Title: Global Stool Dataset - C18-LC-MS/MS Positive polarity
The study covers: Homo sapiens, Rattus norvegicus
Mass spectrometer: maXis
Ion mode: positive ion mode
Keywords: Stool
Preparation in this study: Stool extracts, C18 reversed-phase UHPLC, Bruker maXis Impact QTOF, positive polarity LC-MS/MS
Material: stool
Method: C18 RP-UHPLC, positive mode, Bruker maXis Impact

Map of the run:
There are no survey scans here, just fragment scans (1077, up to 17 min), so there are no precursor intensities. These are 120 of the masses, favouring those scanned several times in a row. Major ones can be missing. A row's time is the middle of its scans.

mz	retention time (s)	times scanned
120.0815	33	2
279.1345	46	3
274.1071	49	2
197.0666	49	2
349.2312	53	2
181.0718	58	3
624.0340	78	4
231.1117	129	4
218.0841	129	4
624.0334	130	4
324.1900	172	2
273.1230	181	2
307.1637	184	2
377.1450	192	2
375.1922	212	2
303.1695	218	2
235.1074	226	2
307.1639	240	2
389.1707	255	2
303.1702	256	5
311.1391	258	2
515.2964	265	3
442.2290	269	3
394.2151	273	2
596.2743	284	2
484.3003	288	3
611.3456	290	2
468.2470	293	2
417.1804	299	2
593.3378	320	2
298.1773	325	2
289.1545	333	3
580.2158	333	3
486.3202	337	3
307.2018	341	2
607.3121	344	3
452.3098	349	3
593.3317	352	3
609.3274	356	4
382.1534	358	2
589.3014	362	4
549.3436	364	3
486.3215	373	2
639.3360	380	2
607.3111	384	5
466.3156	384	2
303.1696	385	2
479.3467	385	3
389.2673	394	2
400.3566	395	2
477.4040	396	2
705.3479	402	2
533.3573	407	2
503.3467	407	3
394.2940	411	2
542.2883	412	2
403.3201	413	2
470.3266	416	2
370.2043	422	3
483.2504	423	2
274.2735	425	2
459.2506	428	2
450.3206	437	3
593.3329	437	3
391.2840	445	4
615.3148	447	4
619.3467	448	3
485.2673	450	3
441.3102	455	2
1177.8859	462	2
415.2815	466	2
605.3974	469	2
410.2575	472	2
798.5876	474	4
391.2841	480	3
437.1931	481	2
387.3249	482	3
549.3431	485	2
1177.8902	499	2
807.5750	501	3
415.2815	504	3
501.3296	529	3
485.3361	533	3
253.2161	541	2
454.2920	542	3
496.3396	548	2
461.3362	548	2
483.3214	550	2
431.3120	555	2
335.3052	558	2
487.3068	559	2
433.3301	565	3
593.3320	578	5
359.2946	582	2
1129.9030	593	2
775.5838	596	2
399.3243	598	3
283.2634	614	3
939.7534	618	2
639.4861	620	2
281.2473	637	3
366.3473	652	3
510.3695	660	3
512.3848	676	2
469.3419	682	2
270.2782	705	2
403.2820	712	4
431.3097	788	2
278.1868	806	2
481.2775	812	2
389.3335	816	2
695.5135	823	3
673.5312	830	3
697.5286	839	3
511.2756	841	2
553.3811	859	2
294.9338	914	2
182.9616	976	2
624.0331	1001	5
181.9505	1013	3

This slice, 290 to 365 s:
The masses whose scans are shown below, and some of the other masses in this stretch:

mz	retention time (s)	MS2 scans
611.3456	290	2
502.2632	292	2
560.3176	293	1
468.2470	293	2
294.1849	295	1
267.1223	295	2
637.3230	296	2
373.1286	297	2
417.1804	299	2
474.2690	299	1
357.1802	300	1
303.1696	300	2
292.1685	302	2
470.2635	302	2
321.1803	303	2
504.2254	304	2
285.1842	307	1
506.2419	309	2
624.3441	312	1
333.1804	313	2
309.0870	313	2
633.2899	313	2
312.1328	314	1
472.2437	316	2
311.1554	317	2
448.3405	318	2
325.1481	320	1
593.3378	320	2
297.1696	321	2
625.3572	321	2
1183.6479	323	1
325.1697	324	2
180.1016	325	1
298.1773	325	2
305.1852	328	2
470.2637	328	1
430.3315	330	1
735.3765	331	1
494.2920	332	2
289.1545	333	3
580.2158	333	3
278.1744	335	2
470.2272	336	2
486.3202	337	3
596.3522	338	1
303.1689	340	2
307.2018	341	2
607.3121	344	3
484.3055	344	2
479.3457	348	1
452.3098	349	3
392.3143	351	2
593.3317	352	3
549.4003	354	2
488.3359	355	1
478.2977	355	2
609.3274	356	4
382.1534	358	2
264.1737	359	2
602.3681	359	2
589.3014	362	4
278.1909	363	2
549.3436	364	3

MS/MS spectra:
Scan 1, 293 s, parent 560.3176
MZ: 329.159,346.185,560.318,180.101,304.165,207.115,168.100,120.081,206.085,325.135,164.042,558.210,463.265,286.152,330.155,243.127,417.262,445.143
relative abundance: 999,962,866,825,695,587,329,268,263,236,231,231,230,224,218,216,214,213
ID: By mass alone: 120.081 C8H10N+. Possible markers: 120.081 (phenylalanine immonium).

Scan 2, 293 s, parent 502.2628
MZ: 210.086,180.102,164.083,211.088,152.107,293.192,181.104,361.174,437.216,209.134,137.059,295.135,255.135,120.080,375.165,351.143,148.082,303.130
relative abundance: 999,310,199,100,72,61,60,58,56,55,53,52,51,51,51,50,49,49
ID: By mass alone: 152.107 C9H14NO+, 120.080 C8H10N+.

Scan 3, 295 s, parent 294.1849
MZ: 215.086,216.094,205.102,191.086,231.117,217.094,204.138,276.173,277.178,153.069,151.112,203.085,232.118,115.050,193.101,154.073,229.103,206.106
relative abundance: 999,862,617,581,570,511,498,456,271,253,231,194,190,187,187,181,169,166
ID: Ion C20H24NO+, likely [M+H]+ of C20H23NO; structure open. Much of the strong signal is not assigned to this ion.

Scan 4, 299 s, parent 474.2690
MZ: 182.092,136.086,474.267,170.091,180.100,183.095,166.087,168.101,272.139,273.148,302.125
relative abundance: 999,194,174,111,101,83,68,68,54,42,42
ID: By mass alone: 170.091 C7H12N3O2+, 166.087 C9H12NO2+, 136.086 C7H10N3+.

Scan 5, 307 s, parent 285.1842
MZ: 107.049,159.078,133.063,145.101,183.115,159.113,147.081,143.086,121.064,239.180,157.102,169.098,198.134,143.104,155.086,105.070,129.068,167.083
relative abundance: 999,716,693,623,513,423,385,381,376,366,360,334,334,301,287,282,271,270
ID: Composition C19H25O2+; not identified further.

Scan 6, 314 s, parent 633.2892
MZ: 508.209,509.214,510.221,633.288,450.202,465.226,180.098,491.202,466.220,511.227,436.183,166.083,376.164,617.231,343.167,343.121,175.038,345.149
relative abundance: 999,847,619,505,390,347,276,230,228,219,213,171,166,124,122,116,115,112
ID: Ion formula probably C34H41N4O8+.
Peak assignments:
  633.288: precursor
  510.221: C27H32N3O7+ (C7H9NO lost)
  509.214: C29H33O8+ (C5H8N4 lost)
  491.202: C29H31O7+ (C5H10N4O lost)
  466.220: C27H32NO6+ (C7H9N3O2 lost)
  436.183: C24H26N3O5+ (C10H15NO3 lost)
  376.164: C22H22N3O3+
  345.149: C23H21O3+
  343.121: C25H15N2+
  175.038: C10H7O3+

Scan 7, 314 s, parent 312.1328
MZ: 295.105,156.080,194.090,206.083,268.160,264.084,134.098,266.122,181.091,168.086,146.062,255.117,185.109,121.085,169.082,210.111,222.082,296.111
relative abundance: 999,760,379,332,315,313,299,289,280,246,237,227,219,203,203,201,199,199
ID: Neutral losses: NH3 to 295.105. By mass alone: 156.080 C11H10N+, 121.085 C5H13O3+.

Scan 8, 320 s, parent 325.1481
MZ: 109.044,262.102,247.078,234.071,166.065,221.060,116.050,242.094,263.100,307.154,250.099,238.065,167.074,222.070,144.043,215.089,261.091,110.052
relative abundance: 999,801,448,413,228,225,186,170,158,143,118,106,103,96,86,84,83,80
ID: By mass alone: 116.050 C8H6N+.

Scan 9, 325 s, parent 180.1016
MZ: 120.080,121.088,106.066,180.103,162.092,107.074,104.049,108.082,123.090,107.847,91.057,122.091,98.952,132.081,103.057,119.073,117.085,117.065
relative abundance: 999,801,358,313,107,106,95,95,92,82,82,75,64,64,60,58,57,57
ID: Ion formula probably C10H14NO2+. May be an in-source fragment.
Peak assignments:
  180.103: precursor
  132.081: C9H10N+ (CH4O2 lost)
  121.088: C8H11N+•
  120.080: C8H10N+ (C2H4O2 lost)
  104.049: C7H6N+ (C3H8O2 lost)

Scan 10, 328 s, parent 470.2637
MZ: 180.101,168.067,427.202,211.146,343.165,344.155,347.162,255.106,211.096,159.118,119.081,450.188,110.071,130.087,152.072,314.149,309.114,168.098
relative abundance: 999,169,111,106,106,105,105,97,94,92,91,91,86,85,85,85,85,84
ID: Ion formula probably C26H36N3O5+. A better scan would help confirm this.
Peak assignments:
  347.162: C23H23O3+
  343.165: C19H23N2O4+ (C7H13NO lost)
  314.149: C17H20N3O3+ (C9H16O2 lost)
  211.096: C11H15O4+
  180.101: C10H14NO2+
  168.098: C4H14N3O4+
  168.067: C11H8N2+•
  119.081: C4H11N2O2+
  110.071: C5H8N3+

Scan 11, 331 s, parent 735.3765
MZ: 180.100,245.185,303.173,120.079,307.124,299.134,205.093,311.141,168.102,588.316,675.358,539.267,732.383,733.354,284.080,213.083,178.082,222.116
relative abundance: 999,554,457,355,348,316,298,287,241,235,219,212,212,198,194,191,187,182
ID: Ion formula probably C43H51N4O7+.
Peak assignments:
  588.316: C35H44N2O6+•
  539.267: C37H35N2O2+ (C6H16N2O5 lost)
  311.141: C23H19O+
  307.124: C10H19N4O7+
  303.173: C22H23O+
  299.134: C12H19N4O5+
  284.080: C18H10N3O+
  245.185: C12H25N2O3+
  205.093: C6H13N4O4+
  180.100: C10H14NO2+
  178.082: C5H12N3O4+
  168.102: C9H14NO2+

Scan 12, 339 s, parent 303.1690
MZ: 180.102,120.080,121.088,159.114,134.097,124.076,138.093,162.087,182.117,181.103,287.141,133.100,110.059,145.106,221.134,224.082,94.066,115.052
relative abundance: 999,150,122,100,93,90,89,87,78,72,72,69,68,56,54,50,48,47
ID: Ion C17H23N2O3+, likely [M+H]+ of C17H22N2O3; structure open. A better scan would help confirm this.
Peak assignments:
  182.117: C10H16NO2+ (C7H7NO lost)
  180.102: C10H14NO2+ (C7H9NO lost)
  133.100: C10H13+ (C7H10N2O3 lost)
  121.088: C8H11N+•
  120.080: C8H10N+ (C9H13NO3 lost)
  110.059: C6H8NO+ (C11H15NO2 lost)

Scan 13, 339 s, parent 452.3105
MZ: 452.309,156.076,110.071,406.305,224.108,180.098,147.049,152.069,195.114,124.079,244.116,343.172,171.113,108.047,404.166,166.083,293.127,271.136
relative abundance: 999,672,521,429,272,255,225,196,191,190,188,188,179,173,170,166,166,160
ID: Ion formula probably C24H42N3O5+. A better scan would help confirm this.

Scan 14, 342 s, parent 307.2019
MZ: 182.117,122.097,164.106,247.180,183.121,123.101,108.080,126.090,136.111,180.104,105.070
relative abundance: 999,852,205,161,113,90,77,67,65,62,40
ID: Ion formula probably C17H27N2O3+.
Peak assignments:
  247.180: C15H23N2O+ (C2H4O2 lost)
  182.117: C10H16NO2+ (C7H11NO lost)
  164.106: C10H14NO+ (C7H13NO2 lost)
  136.111: C9H14N+ (C8H13NO3 lost)
  126.090: C7H12NO+ (C10H15NO2 lost)
  122.097: C8H12N+ (C9H15NO3 lost)
  108.080: C7H10N+ (C10H17NO3 lost)
  105.070: C8H9+

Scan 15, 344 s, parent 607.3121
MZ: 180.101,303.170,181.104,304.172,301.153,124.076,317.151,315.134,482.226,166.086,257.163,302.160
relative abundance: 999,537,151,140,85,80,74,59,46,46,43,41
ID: Ion C33H43N4O7+, likely [M+H]+ of C33H42N4O7; structure open. Class: Tetrapyrroles and derivatives.
Peak assignments:
  482.226: C26H32N3O6+ (C7H11NO lost)
  315.134: C17H19N2O4+
  303.170: C17H23N2O3+
  302.160: C14H24NO6+
  301.153: C17H21N2O3+
  257.163: C16H21N2O+
  180.101: C10H14NO2+
  166.086: C9H12NO2+
  124.076: C7H10NO+

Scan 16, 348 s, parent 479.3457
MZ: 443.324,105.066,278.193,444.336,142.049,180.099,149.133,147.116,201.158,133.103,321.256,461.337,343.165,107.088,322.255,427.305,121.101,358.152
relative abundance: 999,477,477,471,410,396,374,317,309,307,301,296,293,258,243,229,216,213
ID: Neutral losses: 2 H2O to 443.324. By mass alone: 147.116 C11H15+, 142.049 C6H8NO3+, 121.101 C9H13+.

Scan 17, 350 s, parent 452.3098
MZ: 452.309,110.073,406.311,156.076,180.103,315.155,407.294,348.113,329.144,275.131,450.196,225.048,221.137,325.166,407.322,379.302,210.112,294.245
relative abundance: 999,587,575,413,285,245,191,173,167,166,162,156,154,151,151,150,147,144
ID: Ion formula probably C24H42N3O5+. A better scan would help confirm this.

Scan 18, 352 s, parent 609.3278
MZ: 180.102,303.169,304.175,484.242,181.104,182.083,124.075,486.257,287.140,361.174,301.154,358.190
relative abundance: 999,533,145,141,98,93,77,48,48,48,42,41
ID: Ion C33H45N4O7+, likely [M+H]+ of C33H44N4O7; structure open. Class: Tetrapyrroles and derivatives.
Peak assignments:
  486.257: C26H36N3O6+ (C7H9NO lost)
  484.242: C26H34N3O6+ (C7H11NO lost)
  361.174: C19H25N2O5+
  358.190: C23H24N3O+
  303.169: C17H23N2O3+
  301.154: C17H21N2O3+
  180.102: C10H14NO2+
  124.075: C7H10NO+

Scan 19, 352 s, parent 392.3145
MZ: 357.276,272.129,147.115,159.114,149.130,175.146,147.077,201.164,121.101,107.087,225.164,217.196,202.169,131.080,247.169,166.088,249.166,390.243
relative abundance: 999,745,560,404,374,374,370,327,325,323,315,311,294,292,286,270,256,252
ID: Ion formula probably C24H42NO3+. Much of the strong signal is not assigned to this ion.

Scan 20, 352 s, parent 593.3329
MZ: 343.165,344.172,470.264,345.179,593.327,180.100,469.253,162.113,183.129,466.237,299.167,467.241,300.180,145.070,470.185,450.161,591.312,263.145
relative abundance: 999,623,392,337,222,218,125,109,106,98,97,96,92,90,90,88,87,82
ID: Ion C33H45N4O6+, likely [M+H]+ of C33H44N4O6; structure open. Class: Tetrapyrroles and derivatives.
Possible structures for C33H44N4O6 [M+H]+ (probability):
  Urobilinogen, CCC1=C(C)C(Cc2[nH]c(Cc3[nH]c(CC4NC(=O)C(C)=C4CC)c(C)c3CCC(=O)O)c(CCC(=O)O)c2C)NC1=O: 0.47
  CCc1c(O)[nH]c(Cc2[nH]c(Cc3[nH]c(C=C4NC(=O)C(C)C4CC)c(C)c3CCC(=O)O)c(CCC(=O)O)c2C)c1C: 0.04
  CCC=C(C)C(Cc1[nH]c(C=C2N=C(CC3NC(=O)C(C)=C3CC)C(C)=C2CCC(=O)O)c(CCC(=O)O)c1C)NC=O: 0.03
  something else: 0.46
Peak assignments:
  593.327: precursor
  470.264: C26H36N3O5+ (C7H9NO lost)
  467.241: C28H35O6+ (C5H10N4 lost)
  466.237: C31H32NO3+
  345.179: C19H25N2O4+
  344.172: C19H24N2O4+•
  343.165: C19H23N2O4+
  300.180: C15H26NO5+

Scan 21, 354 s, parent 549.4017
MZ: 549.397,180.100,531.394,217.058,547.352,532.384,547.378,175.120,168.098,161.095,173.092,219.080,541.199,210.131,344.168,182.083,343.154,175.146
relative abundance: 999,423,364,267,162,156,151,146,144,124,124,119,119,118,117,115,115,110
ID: Candidate ion formulas, none certain: C33H54N2NaO3+ 0.13.

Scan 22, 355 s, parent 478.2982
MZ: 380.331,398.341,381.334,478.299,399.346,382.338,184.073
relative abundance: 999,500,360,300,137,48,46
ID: Ion formula probably C27H44NO4S+. Class: Steroids and steroid derivatives.
Peak assignments:
  478.299: precursor
  398.341: C27H44NO+ (SO3 lost)
  380.331: C27H42N+ (H2O4S lost)

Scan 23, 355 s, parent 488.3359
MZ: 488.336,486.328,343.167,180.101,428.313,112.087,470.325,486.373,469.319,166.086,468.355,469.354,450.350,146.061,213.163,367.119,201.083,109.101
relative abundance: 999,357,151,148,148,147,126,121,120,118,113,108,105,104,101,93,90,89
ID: Composition C29H46NO5+; not identified further. A better scan would help confirm this.

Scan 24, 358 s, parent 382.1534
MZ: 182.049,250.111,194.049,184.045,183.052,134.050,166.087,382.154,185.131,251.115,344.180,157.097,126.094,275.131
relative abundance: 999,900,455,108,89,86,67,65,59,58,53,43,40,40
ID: Likely CSc1nc(NCC=C(C)C)c2ncn(C3OC(CO)C(O)C3O)c2n1 (C16H23N5O4S, [M+H]+). Class: Purine nucleosides.
Possible structures for C16H23N5O4S [M+H]+ (probability):
  CSc1nc(NCC=C(C)C)c2ncn(C3OC(CO)C(O)C3O)c2n1: 0.74
  something else: 0.26
Peak assignments:
  382.154: precursor
  250.111: C11H16N5S+ (C5H8O4 lost)
  194.049: C7H8N5S+ (C9H16O4 lost)
  182.049: C6H8N5S+
  157.097: C7H13N2O2+

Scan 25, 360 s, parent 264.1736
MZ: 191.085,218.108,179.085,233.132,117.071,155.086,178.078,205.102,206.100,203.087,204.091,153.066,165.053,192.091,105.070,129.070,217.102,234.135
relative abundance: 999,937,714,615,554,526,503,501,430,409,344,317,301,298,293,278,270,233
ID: Composition C19H22N+; not identified further. A better scan would help confirm this.

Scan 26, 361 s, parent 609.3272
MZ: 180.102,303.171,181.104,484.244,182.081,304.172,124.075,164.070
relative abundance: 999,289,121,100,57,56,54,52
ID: Ion C33H45N4O7+, likely [M+H]+ of C33H44N4O7; structure open. Class: Tetrapyrroles and derivatives.
Peak assignments:
  303.171: C17H23N2O3+
  182.081: C9H12NO3+
  180.102: C10H14NO2+
  164.070: C9H10NO2+
  124.075: C7H10NO+

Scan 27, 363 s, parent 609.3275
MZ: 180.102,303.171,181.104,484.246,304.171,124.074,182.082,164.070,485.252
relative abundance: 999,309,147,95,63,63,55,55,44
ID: Ion C33H45N4O7+, likely [M+H]+ of C33H44N4O7; structure open. Class: Tetrapyrroles and derivatives.
Peak assignments:
  484.246: C31H34NO4+
  303.171: C17H23N2O3+
  182.082: C9H12NO3+
  180.102: C10H14NO2+
  164.070: C9H10NO2+

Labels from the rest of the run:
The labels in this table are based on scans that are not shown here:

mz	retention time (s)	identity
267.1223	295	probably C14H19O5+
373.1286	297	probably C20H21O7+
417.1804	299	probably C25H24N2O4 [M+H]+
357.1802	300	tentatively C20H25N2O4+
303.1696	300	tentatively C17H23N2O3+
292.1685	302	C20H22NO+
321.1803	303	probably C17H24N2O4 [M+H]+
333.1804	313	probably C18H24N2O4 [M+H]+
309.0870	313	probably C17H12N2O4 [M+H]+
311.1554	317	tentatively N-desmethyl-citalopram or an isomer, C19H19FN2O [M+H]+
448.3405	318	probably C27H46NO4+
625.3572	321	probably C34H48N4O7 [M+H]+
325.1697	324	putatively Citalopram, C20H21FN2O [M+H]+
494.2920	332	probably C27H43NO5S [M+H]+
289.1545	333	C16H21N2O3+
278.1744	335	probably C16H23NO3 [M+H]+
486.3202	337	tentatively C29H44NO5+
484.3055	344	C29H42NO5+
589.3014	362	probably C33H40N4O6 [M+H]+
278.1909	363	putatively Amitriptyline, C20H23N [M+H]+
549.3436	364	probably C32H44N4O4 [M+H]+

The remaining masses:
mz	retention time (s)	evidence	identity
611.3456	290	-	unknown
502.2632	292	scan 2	unknown
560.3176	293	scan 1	unknown
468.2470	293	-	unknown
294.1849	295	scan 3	probably C20H23NO [M+H]+ (the spectrum may be mixed)
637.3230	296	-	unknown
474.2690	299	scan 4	unknown
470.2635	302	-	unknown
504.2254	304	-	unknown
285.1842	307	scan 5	probably C19H25O2+
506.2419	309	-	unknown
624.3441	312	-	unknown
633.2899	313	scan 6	tentatively C34H41N4O8+
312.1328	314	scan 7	unknown
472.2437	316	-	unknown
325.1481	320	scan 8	unknown
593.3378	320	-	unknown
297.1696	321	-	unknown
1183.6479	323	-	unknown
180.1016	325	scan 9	tentatively C10H14NO2+
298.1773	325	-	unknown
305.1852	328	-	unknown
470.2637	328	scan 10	tentatively C26H36N3O5+
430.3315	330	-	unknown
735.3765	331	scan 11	tentatively C43H51N4O7+
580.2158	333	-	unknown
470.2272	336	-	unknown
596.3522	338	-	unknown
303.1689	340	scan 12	probably C17H22N2O3 [M+H]+
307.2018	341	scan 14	tentatively C17H27N2O3+
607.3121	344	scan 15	probably C33H42N4O7 [M+H]+
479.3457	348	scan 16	unknown
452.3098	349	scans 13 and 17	tentatively C24H42N3O5+
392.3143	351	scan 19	tentatively C24H42NO3+ (the spectrum may be mixed)
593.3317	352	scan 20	probably C33H44N4O6 [M+H]+
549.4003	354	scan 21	unknown
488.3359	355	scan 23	probably C29H46NO5+
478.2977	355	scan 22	tentatively C27H44NO4S+
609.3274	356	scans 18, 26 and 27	probably C33H44N4O7 [M+H]+
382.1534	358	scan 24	likely CSc1nc(NCC=C(C)C)c2ncn(C3OC(CO)C(O)C3O)c2n1, C16H23N5O4S [M+H]+
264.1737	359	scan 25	probably C19H22N+
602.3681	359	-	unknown